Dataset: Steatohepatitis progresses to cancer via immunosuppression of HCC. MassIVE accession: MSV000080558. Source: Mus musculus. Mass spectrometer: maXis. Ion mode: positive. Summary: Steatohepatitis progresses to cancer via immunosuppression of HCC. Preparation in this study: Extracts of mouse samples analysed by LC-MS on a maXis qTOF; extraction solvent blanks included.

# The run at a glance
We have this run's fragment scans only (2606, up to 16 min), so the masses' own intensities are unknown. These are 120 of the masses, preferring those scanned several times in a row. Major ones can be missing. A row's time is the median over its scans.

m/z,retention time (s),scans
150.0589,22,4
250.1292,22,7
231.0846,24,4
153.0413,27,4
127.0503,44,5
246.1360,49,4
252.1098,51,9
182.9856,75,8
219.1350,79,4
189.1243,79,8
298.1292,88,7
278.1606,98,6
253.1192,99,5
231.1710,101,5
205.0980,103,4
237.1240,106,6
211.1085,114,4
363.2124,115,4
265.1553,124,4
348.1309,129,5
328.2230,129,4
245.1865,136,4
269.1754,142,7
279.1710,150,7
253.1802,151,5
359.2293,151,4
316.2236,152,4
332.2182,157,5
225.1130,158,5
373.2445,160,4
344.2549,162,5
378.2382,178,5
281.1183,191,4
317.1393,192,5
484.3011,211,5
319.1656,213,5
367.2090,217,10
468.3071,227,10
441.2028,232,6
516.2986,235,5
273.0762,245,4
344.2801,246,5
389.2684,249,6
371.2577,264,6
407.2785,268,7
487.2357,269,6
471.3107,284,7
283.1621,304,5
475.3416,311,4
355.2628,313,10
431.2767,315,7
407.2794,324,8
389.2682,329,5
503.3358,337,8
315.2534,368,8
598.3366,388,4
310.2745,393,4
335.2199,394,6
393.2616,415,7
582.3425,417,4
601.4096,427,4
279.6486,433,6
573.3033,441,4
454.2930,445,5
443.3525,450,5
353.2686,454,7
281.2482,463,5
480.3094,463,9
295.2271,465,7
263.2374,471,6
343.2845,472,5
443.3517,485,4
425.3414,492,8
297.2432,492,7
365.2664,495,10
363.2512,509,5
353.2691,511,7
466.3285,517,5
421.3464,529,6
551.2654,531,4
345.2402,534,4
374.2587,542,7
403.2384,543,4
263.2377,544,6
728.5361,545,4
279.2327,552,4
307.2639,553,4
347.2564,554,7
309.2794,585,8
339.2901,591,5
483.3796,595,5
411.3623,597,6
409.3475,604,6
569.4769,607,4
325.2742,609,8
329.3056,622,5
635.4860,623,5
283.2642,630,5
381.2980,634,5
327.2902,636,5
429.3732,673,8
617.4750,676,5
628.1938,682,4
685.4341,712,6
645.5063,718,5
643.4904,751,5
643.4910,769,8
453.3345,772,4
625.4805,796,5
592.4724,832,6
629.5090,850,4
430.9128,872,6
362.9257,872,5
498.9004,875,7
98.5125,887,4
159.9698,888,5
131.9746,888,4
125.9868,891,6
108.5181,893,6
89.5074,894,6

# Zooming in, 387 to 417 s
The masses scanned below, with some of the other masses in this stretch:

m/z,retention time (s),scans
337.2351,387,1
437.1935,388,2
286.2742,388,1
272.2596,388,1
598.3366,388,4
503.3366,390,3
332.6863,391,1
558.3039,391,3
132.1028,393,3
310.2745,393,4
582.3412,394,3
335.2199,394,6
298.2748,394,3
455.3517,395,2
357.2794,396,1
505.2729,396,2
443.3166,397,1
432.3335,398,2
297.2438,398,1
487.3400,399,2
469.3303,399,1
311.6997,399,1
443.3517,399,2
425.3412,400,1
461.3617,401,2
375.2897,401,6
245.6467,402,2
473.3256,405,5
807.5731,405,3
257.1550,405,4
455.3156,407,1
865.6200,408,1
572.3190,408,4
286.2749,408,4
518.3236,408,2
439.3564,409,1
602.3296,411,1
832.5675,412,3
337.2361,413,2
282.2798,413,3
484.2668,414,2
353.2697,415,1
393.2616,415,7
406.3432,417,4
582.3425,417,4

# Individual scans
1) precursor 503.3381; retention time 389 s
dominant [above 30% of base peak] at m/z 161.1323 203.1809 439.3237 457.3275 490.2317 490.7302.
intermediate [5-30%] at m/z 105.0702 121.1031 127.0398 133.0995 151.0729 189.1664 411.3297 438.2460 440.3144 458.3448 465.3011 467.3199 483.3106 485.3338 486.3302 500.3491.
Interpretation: Composition C30H47O6+; not identified further.

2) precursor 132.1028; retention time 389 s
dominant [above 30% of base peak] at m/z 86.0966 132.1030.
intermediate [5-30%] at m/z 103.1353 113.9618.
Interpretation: Likely formula C6H13NO2 ([M+H]+, ion C6H14NO2+). (p = 0.86).
Assigned peaks:
132.1030 precursor
86.0966 C5H12N+ (loss of CH2O2)

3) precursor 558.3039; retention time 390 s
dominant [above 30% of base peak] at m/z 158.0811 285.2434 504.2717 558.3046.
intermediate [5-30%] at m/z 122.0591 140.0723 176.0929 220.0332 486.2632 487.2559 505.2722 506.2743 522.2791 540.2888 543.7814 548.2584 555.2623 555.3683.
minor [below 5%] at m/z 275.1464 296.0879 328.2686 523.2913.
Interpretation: Losses from the precursor: 3 H2O to 504.2717. By mass alone: 140.0723 C7H10NO2+.

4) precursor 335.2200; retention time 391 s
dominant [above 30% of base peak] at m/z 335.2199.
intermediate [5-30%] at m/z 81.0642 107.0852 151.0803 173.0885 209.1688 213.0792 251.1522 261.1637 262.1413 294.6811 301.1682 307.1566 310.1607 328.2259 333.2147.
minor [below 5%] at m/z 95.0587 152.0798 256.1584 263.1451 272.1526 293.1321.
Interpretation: Tentative composition C20H31O4+. This scan alone may not settle the call.

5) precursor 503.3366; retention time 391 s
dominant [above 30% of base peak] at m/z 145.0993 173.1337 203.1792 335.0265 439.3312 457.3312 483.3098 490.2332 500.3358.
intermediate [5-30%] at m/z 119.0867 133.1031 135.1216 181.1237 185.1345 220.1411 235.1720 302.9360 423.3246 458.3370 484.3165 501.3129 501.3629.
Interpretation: Tentative composition C30H47O6+.

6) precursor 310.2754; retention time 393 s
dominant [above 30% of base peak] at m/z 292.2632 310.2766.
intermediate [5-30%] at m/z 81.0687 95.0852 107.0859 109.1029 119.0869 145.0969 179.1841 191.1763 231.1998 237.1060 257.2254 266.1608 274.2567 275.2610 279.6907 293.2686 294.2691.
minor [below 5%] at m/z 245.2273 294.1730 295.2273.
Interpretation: Tentative composition C19H36NO2+. (p = 0.87).
Assigned peaks:
310.2766 precursor
292.2632 C19H34NO+ (loss of H2O)
257.2254 C19H29+ (loss of 2 H2O + NH3)
245.2273 C18H29+
119.0869 C9H11+
109.1029 C8H13+
107.0859 C8H11+
95.0852 C7H11+
81.0687 C6H9+

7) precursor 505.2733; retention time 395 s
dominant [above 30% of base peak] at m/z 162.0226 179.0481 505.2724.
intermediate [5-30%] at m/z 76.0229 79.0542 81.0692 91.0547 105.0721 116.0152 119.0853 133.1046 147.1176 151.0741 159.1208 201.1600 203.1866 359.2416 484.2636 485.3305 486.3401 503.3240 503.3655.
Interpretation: By mass alone: 147.1176 C11H15+, 91.0547 C7H7+. Often a marker: 91.0547 (benzyl or tropylium); isomers are possible.

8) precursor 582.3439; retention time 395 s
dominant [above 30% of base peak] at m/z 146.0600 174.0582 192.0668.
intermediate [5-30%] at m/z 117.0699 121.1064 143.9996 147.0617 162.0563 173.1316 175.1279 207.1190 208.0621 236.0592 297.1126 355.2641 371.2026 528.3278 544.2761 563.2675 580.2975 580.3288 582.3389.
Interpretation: Likely formula C34H47NO7 ([M+H]+, ion C34H48NO7+). (p = 0.91). Class: Steroids and steroid derivatives. This scan alone may not settle the call.
Assigned peaks:
582.3389 precursor
355.2641 C24H35O2+
297.1126 C18H17O4+
208.0621 C10H10NO4+
207.1190 C16H15+
192.0668 C10H10NO3+
173.1316 C13H17+
162.0563 C9H8NO2+
146.0600 C9H8NO+
117.0699 C9H9+
Structure candidates for C34H47NO7 [M+H]+, most likely first:
CC(CCC(=O)O)C1CCC2C3C(O)CC4CC(OC(=O)CC5C(=O)Nc6ccccc65)CCC4(C)C3CC(O)C12C (in silico) (0.15)
not listed (0.85)

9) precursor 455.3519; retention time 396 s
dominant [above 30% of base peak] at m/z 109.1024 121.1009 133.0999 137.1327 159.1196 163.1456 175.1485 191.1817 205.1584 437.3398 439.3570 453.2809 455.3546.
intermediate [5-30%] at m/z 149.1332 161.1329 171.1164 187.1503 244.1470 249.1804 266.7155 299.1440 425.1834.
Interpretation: Tentative composition C30H47O3+.

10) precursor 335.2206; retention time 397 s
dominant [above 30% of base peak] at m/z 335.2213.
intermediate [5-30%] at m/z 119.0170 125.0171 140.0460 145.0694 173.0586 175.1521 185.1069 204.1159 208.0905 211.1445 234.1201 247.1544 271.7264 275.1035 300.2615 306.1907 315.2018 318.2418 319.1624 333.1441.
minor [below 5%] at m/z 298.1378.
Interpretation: Tentative composition C20H31O4+. This scan alone may not settle the call.

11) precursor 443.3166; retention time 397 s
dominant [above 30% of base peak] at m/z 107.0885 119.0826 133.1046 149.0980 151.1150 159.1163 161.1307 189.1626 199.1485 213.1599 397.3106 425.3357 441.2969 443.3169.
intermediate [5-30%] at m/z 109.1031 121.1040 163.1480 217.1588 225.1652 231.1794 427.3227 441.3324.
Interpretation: Tentative composition C28H43O4+. Some main peaks are unassigned, so the spectrum may be mixed.

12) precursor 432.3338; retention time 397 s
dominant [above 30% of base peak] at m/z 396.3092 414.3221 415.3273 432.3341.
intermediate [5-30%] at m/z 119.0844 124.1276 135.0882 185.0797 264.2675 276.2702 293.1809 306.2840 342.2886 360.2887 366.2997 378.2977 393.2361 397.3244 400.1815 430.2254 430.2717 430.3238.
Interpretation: Losses from the precursor: H2O to 414.3221. Formula candidates: C23H46NO6+ 0.89. If right, neutral C23H45NO6, [M+H]+. If C23H46NO6+: assigned product ions: 414.3221 C23H44NO5+, 396.3092 C23H42NO4+, 366.2997 C22H40NO3+, 360.2887 C23H38NO2+, 264.2675 C18H34N+, 185.0797 C9H13O4+, 119.0844 C9H11+.

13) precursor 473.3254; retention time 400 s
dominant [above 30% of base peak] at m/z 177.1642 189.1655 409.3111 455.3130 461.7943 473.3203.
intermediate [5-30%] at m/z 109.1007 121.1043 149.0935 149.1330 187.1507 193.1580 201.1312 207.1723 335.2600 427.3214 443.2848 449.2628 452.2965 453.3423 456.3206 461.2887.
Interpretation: Tentative composition C29H45O5+. (p = 0.83).
Assigned peaks:
455.3130 C29H43O4+ (loss of H2O)
427.3214 C28H43O3+ (loss of CH2O2)
409.3111 C28H41O2+ (loss of CH2O2 + H2O)
335.2600 C21H35O3+ (loss of C8H10O2)
193.1580 C13H21O+
189.1655 C14H21+
177.1642 C13H21+
149.1330 C11H17+
109.1007 C8H13+

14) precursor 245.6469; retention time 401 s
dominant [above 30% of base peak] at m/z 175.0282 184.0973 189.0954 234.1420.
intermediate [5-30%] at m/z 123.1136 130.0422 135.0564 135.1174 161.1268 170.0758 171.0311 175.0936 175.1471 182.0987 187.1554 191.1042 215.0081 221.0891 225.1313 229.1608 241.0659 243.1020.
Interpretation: No annotation.

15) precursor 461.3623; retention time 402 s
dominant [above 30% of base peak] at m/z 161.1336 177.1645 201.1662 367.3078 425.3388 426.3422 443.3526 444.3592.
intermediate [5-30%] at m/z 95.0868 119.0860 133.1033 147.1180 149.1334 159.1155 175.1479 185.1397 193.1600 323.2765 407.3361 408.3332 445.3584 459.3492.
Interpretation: Likely formula C29H48O4 ([M+H]+, ion C29H49O4+). (p = 0.79).
Assigned peaks:
443.3526 C29H47O3+ (loss of H2O)
425.3388 C29H45O2+ (loss of 2 H2O)
193.1600 C13H21O+
177.1645 C13H21+
175.1479 C13H19+
161.1336 C12H17+
149.1334 C11H17+
147.1180 C11H15+
119.0860 C9H11+
95.0868 C7H11+

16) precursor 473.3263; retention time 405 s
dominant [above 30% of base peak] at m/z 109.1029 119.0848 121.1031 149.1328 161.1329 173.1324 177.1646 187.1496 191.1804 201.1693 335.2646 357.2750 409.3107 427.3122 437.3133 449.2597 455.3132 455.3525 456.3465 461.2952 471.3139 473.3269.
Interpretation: Tentative composition C29H45O5+.

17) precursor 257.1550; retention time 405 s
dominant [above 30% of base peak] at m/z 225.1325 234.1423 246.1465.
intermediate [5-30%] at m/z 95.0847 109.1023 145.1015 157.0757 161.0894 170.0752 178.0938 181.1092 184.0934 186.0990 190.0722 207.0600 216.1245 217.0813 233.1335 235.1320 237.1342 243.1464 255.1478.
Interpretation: By mass alone: 145.1015 C11H13+, 109.1023 C8H13+.

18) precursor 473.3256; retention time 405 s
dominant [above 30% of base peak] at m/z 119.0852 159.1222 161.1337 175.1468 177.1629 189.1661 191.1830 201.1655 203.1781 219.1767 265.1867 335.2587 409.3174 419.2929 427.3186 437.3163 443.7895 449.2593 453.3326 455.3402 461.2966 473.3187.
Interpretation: Losses from the precursor: CH2O2 to 427.3186, 3 H2O to 419.2929. By mass alone: 161.1337 C12H17+.

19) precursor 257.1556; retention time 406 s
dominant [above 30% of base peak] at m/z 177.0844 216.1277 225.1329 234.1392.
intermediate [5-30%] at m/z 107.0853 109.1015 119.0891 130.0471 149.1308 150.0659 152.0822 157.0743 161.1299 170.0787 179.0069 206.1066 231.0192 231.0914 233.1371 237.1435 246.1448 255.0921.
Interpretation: By mass alone: 109.1015 C8H13+.

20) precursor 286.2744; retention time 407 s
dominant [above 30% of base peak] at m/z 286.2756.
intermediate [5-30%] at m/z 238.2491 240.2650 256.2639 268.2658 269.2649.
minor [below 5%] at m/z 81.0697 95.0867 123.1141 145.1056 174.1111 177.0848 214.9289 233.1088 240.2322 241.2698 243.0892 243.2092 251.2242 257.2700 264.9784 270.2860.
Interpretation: Composition C17H36NO2+; not identified further. This scan alone may not settle the call.

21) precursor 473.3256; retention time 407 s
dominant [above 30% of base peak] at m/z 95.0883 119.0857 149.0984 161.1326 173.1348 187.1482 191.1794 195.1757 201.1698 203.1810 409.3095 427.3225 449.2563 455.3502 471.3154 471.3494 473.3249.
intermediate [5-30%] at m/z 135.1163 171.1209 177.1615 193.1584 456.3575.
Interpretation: Tentative composition C29H45O5+.

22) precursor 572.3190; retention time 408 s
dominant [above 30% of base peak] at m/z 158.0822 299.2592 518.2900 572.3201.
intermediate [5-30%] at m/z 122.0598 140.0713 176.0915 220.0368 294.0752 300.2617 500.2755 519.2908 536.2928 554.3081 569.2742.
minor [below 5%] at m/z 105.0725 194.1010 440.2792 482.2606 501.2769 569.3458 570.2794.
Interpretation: Losses from the precursor: H2O to 554.3081, 3 H2O to 518.2900.

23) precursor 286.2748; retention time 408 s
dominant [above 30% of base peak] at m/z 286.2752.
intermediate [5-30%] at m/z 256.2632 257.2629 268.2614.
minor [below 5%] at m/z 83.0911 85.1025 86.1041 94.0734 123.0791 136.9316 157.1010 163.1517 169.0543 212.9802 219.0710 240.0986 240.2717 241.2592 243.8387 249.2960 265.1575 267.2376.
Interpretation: Likely formula C17H35NO2 ([M+H]+, ion C17H36NO2+).

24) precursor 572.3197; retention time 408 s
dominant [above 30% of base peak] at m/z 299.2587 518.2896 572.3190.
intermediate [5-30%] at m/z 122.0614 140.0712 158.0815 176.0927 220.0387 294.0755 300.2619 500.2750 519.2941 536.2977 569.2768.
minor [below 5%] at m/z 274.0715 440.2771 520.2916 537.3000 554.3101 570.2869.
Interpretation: Losses from the precursor: 2 H2O to 536.2977, 3 H2O to 518.2896. Formula candidates: C32H46NO8+ 0.53. If C32H46NO8+: peaks explained: 554.3101 C32H44NO7+, 536.2977 C32H42NO6+, 518.2896 C32H40NO5+, 299.2587 C18H35O3+, 294.0755 C17H12NO4+, 274.0715 C14H12NO5+, 176.0927 C7H14NO4+, 158.0815 C7H12NO3+, 140.0712 C7H10NO2+, 122.0614 C7H8NO+.

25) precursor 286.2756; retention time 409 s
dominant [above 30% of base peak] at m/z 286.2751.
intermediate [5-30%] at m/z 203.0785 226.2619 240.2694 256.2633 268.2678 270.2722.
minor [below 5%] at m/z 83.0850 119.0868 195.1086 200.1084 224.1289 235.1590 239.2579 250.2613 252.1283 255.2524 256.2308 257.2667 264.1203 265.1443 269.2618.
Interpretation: Tentative composition C17H36NO2+.

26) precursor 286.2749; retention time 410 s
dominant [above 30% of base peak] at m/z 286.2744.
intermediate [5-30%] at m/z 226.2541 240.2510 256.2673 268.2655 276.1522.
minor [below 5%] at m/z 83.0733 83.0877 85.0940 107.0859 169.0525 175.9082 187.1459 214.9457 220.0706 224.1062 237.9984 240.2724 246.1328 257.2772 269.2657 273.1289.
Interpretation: Composition C17H36NO2+; not identified further.

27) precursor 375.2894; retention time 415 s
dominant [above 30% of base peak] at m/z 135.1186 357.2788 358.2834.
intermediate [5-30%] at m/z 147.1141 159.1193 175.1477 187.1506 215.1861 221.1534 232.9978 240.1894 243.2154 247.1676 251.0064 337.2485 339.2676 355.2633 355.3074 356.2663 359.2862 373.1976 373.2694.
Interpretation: Composition C24H39O3+; not identified further.

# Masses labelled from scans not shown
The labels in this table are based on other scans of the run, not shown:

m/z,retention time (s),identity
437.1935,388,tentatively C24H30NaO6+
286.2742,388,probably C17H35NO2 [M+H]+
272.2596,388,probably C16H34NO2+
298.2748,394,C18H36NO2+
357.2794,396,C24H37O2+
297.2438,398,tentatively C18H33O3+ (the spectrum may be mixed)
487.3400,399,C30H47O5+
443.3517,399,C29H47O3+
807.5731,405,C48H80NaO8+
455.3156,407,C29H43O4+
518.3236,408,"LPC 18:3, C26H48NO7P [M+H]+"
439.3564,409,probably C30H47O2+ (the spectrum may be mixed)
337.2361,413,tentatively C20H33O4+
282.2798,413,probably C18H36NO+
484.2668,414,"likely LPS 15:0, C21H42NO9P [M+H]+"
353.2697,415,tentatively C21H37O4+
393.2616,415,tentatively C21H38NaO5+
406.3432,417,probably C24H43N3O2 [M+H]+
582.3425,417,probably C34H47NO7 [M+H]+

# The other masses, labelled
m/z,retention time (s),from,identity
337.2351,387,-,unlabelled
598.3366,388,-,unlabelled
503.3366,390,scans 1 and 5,probably C30H47O6+
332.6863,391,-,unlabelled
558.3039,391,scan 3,unlabelled
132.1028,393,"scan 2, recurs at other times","probably C6H13NO2 [M+H]+ (perhaps background, or a peak's tail)"
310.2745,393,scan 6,tentatively C19H36NO2+
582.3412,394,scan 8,probably C34H47NO7 [M+H]+
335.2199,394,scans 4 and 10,tentatively C20H31O4+
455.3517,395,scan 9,tentatively C30H47O3+
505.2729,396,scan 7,unlabelled
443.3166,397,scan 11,tentatively C28H43O4+ (the spectrum may be mixed)
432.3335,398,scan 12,unlabelled
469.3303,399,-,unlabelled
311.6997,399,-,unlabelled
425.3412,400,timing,probably [M+H-2H2O]+ of the molecule that gives 461.3617 (C29H48O4)
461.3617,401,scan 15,probably C29H48O4 [M+H]+
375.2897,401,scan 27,probably C24H39O3+
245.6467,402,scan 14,unlabelled
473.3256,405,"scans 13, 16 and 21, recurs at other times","tentatively C29H45O5+ (perhaps background, or a peak's tail)"
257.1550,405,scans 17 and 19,unlabelled
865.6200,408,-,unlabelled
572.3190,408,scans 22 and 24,unlabelled
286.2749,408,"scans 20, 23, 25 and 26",probably C17H35NO2 [M+H]+
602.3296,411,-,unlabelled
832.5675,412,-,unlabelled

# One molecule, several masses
- At 401 s, 2 masses probably come from one molecule, C29H48O4: 461.3617 [M+H]+ and 425.3412 [M+H-2H2O]+.